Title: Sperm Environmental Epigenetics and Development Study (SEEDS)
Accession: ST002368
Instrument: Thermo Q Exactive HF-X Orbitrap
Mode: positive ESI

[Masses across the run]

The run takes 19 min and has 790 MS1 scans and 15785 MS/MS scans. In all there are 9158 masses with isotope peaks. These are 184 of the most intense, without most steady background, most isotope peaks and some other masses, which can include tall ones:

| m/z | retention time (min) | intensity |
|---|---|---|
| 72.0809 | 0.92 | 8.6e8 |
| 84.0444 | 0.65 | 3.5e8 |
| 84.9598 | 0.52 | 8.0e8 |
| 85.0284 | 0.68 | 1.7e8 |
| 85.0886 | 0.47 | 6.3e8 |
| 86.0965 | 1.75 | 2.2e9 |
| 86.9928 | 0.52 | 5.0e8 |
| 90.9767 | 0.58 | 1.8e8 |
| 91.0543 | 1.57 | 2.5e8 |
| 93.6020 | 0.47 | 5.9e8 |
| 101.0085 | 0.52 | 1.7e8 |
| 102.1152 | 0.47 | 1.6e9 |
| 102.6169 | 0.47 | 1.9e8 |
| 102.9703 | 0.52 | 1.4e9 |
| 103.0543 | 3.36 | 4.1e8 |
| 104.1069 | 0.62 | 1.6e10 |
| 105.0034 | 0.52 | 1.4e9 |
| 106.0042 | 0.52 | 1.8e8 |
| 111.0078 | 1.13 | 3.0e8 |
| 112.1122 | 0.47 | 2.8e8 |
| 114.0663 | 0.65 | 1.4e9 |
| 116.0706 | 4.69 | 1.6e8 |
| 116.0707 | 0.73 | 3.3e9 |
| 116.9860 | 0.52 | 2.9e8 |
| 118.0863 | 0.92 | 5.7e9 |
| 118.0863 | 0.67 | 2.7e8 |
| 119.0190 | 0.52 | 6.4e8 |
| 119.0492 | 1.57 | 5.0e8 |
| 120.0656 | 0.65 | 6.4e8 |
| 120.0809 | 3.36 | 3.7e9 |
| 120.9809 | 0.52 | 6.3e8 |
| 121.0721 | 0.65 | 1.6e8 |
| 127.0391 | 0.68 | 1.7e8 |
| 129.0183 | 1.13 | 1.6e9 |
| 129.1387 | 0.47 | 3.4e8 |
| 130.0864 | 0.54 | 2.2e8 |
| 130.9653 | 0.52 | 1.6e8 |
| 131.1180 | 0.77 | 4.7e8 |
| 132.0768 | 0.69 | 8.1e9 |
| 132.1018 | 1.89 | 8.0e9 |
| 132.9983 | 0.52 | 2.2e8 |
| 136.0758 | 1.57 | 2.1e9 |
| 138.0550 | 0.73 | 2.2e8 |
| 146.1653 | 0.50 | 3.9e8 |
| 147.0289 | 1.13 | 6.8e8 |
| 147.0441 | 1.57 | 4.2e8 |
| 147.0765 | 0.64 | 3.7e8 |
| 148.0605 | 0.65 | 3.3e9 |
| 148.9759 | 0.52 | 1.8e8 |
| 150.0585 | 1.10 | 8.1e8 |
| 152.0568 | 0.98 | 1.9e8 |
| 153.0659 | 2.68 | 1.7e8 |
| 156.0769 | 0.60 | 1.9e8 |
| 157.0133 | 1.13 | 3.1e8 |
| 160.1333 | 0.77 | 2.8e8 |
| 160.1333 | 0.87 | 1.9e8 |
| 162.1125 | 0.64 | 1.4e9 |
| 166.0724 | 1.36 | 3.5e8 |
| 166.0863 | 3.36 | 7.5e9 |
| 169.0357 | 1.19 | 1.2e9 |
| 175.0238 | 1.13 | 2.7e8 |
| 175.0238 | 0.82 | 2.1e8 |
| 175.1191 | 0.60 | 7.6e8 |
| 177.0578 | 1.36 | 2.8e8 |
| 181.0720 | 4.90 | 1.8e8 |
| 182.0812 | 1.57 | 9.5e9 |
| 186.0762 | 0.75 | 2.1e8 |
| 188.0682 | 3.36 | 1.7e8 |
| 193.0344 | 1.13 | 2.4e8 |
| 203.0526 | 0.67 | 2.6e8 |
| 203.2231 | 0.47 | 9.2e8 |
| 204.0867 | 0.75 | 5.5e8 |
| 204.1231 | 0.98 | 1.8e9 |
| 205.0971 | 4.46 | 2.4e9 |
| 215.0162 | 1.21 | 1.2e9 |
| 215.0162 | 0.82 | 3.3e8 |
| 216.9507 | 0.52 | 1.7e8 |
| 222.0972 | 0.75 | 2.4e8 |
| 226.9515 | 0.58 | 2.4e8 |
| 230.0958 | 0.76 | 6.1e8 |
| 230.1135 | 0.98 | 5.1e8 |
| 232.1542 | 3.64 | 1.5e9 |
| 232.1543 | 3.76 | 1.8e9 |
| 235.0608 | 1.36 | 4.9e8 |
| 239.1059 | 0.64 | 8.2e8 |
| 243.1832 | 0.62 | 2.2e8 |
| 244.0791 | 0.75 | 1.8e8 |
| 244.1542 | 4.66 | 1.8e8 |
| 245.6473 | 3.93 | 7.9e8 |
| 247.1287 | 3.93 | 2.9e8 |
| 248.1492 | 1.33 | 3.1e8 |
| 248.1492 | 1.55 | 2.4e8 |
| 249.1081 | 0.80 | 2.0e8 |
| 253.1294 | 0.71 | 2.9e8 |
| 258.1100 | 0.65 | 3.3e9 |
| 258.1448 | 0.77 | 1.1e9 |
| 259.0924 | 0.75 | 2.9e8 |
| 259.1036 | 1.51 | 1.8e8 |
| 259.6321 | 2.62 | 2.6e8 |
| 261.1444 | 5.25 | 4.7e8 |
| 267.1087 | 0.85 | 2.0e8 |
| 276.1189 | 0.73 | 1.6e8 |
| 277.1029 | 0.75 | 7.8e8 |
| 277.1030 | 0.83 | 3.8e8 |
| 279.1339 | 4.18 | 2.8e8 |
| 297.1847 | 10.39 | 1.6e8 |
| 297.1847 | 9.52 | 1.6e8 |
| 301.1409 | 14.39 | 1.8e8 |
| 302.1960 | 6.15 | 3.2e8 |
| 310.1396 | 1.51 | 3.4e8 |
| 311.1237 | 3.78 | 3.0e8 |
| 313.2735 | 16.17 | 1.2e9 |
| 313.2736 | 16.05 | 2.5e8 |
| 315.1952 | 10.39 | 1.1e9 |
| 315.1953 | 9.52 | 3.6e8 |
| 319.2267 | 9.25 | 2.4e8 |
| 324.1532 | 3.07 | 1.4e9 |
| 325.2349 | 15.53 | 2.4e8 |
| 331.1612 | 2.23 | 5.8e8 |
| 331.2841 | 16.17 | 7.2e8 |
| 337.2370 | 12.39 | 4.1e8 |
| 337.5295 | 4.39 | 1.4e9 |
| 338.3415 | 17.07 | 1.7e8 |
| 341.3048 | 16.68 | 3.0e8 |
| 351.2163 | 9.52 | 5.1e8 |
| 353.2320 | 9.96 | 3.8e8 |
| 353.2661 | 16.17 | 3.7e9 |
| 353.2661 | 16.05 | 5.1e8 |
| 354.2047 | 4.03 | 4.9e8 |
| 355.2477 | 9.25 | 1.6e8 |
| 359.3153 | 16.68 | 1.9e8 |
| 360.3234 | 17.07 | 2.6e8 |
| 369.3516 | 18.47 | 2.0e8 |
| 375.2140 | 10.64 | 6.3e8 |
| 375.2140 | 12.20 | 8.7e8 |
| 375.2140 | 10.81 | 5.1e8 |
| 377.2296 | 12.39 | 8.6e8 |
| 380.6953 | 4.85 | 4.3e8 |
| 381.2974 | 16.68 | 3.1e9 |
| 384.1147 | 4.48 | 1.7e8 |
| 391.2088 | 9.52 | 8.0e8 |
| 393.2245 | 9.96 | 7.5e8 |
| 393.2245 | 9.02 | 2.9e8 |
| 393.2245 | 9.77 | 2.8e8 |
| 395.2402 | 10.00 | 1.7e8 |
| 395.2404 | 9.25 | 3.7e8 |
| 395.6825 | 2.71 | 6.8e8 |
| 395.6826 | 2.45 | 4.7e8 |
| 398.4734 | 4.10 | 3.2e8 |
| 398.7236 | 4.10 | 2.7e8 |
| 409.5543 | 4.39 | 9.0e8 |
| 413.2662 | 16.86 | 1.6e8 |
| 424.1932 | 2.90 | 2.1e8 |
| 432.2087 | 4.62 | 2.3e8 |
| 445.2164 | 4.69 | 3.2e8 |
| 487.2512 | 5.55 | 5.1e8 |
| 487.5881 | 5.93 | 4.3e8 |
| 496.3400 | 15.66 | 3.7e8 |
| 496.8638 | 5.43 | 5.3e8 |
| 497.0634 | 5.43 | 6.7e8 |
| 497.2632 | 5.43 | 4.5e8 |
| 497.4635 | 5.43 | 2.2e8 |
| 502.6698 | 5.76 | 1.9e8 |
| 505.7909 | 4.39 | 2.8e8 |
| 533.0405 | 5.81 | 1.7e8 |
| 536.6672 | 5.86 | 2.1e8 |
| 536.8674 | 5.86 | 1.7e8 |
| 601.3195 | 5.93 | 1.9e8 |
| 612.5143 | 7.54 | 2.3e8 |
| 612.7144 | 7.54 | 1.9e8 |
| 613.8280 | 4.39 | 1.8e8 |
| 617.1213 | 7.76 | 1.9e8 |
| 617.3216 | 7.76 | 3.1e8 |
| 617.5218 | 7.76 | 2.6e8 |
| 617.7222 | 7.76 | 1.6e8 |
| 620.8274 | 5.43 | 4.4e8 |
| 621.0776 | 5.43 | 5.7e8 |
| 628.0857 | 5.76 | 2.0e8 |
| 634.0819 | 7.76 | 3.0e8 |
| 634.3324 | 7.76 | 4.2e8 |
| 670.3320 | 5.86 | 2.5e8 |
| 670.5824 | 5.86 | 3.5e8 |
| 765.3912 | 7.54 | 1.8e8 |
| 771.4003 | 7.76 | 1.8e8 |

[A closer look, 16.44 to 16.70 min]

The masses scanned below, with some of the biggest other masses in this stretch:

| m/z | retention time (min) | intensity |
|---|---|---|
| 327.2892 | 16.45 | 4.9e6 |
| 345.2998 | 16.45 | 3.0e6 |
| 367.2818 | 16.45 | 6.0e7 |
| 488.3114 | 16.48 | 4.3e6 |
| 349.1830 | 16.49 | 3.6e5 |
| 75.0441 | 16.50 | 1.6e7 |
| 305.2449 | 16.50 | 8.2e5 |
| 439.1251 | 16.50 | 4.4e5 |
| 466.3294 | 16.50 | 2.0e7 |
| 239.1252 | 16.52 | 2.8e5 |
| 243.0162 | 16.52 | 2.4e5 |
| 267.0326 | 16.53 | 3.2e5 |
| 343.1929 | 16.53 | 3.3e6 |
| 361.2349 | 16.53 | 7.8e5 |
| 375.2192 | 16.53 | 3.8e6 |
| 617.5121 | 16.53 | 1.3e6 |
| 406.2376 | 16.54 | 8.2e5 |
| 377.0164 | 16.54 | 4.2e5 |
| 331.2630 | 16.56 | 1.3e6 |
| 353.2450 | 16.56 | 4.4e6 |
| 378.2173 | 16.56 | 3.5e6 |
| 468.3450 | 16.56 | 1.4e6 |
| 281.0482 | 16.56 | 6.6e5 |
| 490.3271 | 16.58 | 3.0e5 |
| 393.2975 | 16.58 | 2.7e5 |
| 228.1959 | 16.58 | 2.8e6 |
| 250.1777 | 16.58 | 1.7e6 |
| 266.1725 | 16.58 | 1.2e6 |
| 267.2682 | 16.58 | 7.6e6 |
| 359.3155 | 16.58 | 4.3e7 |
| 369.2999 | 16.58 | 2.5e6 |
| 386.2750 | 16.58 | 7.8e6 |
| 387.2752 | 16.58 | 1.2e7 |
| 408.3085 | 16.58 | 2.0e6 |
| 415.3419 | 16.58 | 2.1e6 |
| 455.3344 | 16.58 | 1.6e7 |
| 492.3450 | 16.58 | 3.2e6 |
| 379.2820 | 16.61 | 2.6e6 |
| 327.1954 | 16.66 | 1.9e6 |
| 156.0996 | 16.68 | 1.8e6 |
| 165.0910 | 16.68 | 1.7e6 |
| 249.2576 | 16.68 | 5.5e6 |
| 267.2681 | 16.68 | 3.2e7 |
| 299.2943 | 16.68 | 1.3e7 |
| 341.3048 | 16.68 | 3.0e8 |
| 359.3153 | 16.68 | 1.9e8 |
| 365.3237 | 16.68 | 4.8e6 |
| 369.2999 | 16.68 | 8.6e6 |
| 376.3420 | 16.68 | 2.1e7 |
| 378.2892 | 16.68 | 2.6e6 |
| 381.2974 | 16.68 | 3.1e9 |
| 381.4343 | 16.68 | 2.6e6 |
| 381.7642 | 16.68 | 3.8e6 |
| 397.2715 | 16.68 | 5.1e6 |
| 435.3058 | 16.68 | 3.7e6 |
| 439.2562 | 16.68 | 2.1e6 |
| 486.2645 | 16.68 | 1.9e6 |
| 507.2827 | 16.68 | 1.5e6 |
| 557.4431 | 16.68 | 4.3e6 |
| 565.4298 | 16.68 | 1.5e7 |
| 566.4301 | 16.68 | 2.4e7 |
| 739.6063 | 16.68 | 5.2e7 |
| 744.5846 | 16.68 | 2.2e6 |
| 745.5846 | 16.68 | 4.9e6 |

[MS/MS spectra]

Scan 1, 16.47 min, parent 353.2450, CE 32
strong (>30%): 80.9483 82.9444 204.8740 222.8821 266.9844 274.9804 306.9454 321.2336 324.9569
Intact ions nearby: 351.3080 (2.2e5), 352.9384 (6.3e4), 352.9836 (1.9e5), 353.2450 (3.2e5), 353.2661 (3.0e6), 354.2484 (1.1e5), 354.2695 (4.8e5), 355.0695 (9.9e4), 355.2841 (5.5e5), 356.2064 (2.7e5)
Composition C22H34NaO2+; not identified further. This ion alone may not settle the call. The spectrum may be mixed.

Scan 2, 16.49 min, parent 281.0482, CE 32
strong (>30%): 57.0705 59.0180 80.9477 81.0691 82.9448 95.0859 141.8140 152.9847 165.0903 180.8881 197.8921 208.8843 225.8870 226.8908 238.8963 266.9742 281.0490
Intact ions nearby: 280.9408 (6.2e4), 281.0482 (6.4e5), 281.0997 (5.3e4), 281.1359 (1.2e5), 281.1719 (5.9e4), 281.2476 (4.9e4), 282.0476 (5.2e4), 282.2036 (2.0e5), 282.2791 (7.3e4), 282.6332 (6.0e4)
Likely inorganic or metal-containing ion. Confidence 0.80.

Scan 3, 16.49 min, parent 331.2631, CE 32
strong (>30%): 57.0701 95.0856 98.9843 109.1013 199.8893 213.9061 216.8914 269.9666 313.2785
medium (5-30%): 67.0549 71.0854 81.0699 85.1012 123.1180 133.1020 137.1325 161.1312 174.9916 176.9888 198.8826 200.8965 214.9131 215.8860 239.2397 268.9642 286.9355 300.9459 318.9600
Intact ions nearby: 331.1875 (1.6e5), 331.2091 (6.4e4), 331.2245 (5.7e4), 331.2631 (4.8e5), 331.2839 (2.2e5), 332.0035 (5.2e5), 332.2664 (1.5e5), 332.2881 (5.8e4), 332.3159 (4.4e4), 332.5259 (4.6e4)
Tentative composition C22H35O2+. The spectrum may be mixed.

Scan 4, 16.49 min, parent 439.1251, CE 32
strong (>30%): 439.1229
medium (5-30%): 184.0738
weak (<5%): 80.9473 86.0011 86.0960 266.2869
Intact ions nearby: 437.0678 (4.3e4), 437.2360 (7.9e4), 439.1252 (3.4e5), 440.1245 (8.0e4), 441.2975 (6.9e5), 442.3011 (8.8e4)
Fragments with one fitting formula: 86.0960 C5H12N+.

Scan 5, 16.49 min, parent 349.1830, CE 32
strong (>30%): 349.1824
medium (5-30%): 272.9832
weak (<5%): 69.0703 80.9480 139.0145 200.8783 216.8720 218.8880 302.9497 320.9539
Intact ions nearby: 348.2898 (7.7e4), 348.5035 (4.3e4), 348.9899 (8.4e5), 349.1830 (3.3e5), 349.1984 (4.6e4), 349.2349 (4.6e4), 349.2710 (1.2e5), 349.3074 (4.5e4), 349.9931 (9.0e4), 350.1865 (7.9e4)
Fragments with one fitting formula: 139.0145 C5H3N2O3+, 69.0703 C5H9+. The spectrum may be mixed.

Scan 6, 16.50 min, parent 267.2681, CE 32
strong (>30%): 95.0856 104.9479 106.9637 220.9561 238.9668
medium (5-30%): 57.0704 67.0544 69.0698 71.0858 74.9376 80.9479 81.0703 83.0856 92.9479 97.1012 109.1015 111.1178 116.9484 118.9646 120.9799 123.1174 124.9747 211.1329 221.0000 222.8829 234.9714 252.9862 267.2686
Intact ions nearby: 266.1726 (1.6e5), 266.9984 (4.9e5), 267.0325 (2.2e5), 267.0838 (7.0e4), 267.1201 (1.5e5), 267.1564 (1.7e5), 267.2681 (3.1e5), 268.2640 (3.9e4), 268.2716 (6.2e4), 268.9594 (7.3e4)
Tentative composition C18H35O+. Much of the strong signal is not assigned to this ion. The spectrum may be mixed.

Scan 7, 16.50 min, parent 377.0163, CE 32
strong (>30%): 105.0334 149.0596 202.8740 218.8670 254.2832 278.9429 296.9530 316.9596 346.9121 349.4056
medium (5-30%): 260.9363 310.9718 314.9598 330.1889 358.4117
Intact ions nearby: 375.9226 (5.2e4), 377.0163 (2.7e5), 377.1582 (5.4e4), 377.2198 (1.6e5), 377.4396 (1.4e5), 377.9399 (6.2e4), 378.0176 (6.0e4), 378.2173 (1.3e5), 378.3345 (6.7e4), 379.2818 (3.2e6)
Likely inorganic or metal-containing ion. A better scan would help confirm this. Confidence 0.78. The spectrum may be mixed.

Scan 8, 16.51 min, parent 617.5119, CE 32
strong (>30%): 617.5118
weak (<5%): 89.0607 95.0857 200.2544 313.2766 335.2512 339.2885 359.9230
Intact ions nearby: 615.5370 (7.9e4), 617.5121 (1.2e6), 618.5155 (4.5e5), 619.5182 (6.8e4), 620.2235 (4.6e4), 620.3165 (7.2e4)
Composition C37H70NaO5+; not identified further. A better scan would help confirm this.

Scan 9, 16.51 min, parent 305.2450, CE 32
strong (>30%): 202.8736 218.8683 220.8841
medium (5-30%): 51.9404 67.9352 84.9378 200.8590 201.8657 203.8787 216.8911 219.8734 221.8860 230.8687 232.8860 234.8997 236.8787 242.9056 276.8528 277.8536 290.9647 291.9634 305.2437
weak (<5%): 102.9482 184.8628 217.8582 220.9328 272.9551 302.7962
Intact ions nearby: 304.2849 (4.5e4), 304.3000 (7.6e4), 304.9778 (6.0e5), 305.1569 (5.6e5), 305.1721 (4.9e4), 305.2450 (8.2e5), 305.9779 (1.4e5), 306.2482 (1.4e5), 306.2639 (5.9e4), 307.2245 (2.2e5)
Composition C18H34NaO2+; not identified further. This ion alone may not settle the call. Much of the strong signal is not assigned to this ion. The spectrum may be mixed.

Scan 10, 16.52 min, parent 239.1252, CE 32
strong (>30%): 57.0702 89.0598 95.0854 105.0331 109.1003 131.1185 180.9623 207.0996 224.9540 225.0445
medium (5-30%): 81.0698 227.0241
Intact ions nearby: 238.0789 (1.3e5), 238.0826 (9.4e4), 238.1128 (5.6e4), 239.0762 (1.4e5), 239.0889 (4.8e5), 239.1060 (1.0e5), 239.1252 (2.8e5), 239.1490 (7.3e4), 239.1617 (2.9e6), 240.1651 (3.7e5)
Tentative composition C11H20NaO4+. Confidence 0.65. The spectrum may be mixed.
Fragment ions:
- 207.0996: C10H16NaO3+ loss of CH4O
- 109.1003: C8H13+
- 105.0331: C7H5O+
- 95.0854: C7H11+
- 89.0598: C4H9O2+
- 81.0698: C6H9+
- 57.0702: C4H9+

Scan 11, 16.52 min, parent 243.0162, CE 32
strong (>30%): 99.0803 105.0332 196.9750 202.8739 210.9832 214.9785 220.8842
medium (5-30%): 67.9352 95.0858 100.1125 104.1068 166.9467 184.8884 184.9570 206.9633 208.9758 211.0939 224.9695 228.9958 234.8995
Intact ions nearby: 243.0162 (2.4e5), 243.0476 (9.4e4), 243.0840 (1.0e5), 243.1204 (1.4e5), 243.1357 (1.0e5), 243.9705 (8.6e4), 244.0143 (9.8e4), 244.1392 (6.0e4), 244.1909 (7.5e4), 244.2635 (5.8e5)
Likely inorganic or metal-containing ion. Confidence 0.80. The spectrum may be mixed.

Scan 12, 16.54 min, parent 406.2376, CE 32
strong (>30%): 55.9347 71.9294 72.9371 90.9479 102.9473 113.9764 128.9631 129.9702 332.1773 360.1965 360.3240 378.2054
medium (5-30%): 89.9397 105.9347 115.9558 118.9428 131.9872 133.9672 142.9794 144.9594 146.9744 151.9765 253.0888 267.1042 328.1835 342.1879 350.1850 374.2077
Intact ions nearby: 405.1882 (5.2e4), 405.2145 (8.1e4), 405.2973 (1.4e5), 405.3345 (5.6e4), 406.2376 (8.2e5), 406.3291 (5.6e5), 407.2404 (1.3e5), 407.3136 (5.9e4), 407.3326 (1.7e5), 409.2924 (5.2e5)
Probably not a sample metabolite as such: iron adduct ion, FeC18H39N4ONa+. Confidence 0.86.

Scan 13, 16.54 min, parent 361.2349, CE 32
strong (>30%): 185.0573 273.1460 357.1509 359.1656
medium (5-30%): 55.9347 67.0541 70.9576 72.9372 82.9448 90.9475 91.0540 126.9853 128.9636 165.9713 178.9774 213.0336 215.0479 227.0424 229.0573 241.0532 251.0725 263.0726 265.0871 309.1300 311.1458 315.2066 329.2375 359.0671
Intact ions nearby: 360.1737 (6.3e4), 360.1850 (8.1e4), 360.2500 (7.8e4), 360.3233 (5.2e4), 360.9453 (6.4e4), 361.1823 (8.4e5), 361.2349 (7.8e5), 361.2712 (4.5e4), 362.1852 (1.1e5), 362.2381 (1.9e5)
Tentative composition C20H34NaO4+. A better scan would help confirm this. The spectrum may be mixed.

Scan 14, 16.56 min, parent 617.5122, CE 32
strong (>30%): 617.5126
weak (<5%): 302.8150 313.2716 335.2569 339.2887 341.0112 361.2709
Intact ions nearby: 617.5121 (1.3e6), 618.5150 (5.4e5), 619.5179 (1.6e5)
Tentative composition C37H70NaO5+. A better scan would help confirm this.

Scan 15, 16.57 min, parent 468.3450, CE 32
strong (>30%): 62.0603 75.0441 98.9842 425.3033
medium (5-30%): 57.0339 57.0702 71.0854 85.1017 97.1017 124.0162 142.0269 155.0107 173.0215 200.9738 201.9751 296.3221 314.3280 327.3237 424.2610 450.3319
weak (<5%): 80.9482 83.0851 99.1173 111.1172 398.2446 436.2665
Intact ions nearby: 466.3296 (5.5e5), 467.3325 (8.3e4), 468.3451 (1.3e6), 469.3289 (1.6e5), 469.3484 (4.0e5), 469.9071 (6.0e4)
A weak lead: LPE O-18:0, C23H50NO6P, [M+H]+. Confidence 0.69.
Fragment ions:
- 425.3033: C21H46O6P+ loss of C2H5N
- 173.0215: C3H10O6P+
- 155.0107: C3H8O5P+
- 142.0269: C2H9NO4P+
- 124.0162: C2H7NO3P+
- 111.1172: C8H15+
- 98.9842: H4O4P+
- 97.1017: C7H13+
- 85.1017: C6H13+
- 83.0851: C6H11+
- 75.0441: C3H7O2+
- 71.0854: C5H11+
- 62.0603: C2H8NO+
- 57.0702: C4H9+
- 57.0339: C3H5O+

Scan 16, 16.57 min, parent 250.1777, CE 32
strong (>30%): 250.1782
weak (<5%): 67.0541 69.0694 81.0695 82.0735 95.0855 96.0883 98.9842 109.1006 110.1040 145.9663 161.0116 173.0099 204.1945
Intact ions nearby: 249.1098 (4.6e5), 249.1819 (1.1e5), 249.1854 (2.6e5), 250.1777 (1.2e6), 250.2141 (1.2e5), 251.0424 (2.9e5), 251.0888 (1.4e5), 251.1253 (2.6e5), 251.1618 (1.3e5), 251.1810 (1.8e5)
Composition C13H25NNaO2+; not identified further. This ion alone may not settle the call.

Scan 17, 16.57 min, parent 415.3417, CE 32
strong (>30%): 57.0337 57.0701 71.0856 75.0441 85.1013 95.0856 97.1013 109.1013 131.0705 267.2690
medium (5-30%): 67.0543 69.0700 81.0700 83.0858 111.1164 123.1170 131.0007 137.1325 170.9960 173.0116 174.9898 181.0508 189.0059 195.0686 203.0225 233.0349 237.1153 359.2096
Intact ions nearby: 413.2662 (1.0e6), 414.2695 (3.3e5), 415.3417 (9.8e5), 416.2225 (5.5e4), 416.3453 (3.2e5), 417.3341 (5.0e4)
Tentative composition C24H47O5+.
Fragment ions:
- 267.2690: C18H35O+
- 137.1325: C10H17+
- 131.0705: C6H11O3+
- 123.1170: C9H15+
- 111.1164: C8H15+
- 109.1013: C8H13+
- 97.1013: C7H13+
- 95.0856: C7H11+
- 85.1013: C6H13+
- 83.0858: C6H11+
- 81.0700: C6H9+
- 75.0441: C3H7O2+
- 71.0856: C5H11+
- 69.0700: C5H9+
- 67.0543: C5H7+
- 57.0701: C4H9+
- 57.0337: C3H5O+

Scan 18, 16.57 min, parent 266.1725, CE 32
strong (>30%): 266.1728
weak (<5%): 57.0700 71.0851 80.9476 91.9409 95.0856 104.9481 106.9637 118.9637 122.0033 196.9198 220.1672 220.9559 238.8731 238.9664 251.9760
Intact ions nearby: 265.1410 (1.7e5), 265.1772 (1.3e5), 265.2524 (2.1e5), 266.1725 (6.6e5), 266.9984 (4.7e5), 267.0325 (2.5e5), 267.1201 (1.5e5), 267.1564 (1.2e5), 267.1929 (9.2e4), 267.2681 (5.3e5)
Composition C13H25NNaO3+; not identified further. This ion alone may not settle the call.

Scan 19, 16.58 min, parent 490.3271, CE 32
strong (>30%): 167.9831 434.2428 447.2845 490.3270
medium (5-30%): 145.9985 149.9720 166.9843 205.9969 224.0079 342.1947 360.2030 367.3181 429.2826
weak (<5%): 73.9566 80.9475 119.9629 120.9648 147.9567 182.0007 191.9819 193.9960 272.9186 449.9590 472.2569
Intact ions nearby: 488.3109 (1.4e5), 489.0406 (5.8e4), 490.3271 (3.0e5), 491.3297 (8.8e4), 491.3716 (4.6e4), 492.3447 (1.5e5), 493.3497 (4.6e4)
Probably LPE O-18:0, C23H50NO6P, as [M+Na]+. Confidence 0.84.
Fragment ions:
- 490.3270: C23H50NNaO6P+ (precursor)
- 447.2845: C21H45NaO6P+ loss of C2H5N
- 367.3181: C21H44NaO3+
- 145.9985: C2H6NNaO3P+

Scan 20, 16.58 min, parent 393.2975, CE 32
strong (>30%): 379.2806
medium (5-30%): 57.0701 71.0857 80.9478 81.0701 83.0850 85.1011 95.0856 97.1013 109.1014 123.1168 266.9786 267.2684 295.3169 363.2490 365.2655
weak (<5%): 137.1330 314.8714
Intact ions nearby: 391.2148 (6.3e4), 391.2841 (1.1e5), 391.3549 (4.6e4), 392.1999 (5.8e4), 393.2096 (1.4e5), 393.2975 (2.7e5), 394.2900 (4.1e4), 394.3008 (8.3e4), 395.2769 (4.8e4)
Tentative composition C24H41O4+.

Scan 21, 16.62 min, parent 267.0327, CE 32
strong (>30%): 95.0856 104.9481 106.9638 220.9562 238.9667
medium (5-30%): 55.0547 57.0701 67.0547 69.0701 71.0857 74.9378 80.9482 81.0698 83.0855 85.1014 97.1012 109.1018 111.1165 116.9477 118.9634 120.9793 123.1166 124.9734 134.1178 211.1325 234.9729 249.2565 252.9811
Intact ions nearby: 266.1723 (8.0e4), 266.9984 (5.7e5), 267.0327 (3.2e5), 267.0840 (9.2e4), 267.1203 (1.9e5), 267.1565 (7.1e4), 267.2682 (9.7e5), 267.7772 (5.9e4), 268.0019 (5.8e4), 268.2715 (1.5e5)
Likely inorganic or metal-containing ion. Confidence 0.80. The spectrum may be mixed.

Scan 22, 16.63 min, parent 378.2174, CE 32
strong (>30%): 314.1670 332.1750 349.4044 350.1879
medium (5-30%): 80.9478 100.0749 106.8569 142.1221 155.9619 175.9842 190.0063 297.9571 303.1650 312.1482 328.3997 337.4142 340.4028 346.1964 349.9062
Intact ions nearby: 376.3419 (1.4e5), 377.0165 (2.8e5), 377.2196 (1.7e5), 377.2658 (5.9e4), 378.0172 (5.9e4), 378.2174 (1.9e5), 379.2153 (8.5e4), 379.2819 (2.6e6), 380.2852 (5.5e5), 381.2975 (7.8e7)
Neutral losses: C2H6O to 332.1750. Ranked ion formulas (unconfirmed): C23H28N3O2+, score 0.13.

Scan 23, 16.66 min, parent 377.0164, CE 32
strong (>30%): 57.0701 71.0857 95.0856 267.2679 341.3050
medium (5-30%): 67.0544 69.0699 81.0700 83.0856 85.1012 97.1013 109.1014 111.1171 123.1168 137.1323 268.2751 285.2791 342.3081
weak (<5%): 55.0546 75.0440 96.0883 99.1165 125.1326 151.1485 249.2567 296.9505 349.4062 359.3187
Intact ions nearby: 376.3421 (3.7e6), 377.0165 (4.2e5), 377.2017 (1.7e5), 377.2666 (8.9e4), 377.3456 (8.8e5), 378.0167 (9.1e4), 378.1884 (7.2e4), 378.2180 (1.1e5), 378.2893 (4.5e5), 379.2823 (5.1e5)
Likely inorganic or metal-containing ion. A better scan would help confirm this. Confidence 0.78. The spectrum may be mixed.

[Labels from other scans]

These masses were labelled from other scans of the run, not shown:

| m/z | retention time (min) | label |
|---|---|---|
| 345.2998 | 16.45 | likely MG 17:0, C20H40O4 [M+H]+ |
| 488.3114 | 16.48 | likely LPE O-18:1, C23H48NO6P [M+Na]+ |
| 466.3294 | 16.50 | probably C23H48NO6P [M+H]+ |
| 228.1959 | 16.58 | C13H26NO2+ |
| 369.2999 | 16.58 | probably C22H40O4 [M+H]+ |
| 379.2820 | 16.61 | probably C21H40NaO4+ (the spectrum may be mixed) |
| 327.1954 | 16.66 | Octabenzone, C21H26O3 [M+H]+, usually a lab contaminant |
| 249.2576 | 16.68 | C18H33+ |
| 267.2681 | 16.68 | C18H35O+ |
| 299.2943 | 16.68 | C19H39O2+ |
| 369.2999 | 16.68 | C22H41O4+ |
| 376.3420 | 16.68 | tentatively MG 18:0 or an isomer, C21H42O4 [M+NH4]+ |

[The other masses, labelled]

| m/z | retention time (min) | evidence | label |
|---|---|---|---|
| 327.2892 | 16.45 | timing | probably [M+H-H2O]+ of the molecule that gives 345.2998 (likely MG 17:0) |
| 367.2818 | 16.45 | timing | probably [M+Na]+ of the molecule that gives 345.2998 (likely MG 17:0) |
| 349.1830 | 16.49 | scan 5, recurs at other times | unknown (perhaps background, or a peak's tail) |
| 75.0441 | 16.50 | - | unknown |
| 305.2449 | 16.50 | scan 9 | probably C18H34NaO2+ (the spectrum may be mixed) |
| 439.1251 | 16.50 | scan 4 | unknown |
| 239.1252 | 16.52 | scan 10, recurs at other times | tentatively C11H20NaO4+ (the spectrum may be mixed) (perhaps background, or a peak's tail) |
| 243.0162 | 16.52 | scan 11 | probably an inorganic or metal-containing ion |
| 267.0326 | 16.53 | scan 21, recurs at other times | probably an inorganic or metal-containing ion (perhaps background, or a peak's tail) |
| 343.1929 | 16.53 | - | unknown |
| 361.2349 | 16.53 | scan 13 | tentatively C20H34NaO4+ (the spectrum may be mixed) |
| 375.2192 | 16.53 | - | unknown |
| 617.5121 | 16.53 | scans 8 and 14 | probably C37H70NaO5+ |
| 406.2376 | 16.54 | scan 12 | probably an iron adduct ion |
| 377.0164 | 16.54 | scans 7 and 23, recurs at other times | probably an inorganic or metal-containing ion (perhaps background, or a peak's tail) |
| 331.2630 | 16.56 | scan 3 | tentatively C22H35O2+ (the spectrum may be mixed) |
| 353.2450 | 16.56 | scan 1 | probably C22H34NaO2+ (the spectrum may be mixed) |
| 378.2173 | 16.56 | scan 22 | unknown |
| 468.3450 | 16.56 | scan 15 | tentatively LPE O-18:0, C23H50NO6P [M+H]+ |
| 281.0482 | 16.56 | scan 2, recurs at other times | probably an inorganic or metal-containing ion (perhaps background, or a peak's tail) |
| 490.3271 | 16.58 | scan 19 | likely LPE O-18:0, C23H50NO6P [M+Na]+ |
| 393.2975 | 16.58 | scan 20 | tentatively C24H41O4+ |
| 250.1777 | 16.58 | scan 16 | probably C13H25NNaO2+ |
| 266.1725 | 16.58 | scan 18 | probably C13H25NNaO3+ |
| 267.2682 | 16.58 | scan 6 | tentatively C18H35O+ (the spectrum may be mixed) |
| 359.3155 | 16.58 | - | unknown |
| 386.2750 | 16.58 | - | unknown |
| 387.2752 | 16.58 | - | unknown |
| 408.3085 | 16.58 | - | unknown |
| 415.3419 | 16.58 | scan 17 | tentatively C24H47O5+ |
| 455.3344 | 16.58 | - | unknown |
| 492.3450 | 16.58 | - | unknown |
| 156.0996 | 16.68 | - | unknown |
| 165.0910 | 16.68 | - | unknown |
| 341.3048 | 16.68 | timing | probably [M+H-H2O]+ of the molecule that gives 376.3420 (tentatively MG 18:0 or an isomer) |
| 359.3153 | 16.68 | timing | probably [M+H]+ of the molecule that gives 376.3420 (tentatively MG 18:0 or an isomer) |
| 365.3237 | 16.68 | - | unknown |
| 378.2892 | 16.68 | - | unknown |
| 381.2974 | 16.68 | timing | probably [M+Na]+ of the molecule that gives 376.3420 (tentatively MG 18:0 or an isomer) |
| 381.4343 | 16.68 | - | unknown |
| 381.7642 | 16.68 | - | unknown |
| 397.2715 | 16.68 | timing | probably [M+K]+ of the molecule that gives 376.3420 (tentatively MG 18:0 or an isomer) |
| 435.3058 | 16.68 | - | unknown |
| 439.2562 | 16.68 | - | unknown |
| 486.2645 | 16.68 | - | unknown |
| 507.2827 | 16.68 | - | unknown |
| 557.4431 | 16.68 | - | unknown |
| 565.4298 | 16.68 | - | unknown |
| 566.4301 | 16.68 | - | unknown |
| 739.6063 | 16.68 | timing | probably [2M+Na]+ of the molecule that gives 376.3420 (tentatively MG 18:0 or an isomer) |
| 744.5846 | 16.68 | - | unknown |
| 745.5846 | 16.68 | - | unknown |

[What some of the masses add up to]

- At 16.45 min, 3 masses probably come from one molecule, likely MG 17:0 (C20H40O4): 345.2998 [M+H]+, 367.2818 [M+Na]+ and 327.2892 [M+H-H2O]+.
- At 16.68 min, 6 masses probably come from one molecule, tentatively MG 18:0 or an isomer (C21H42O4): 376.3420 [M+NH4]+, 359.3153 [M+H]+, 381.2974 [M+Na]+, 397.2715 [M+K]+, 341.3048 [M+H-H2O]+ and 739.6063 [2M+Na]+.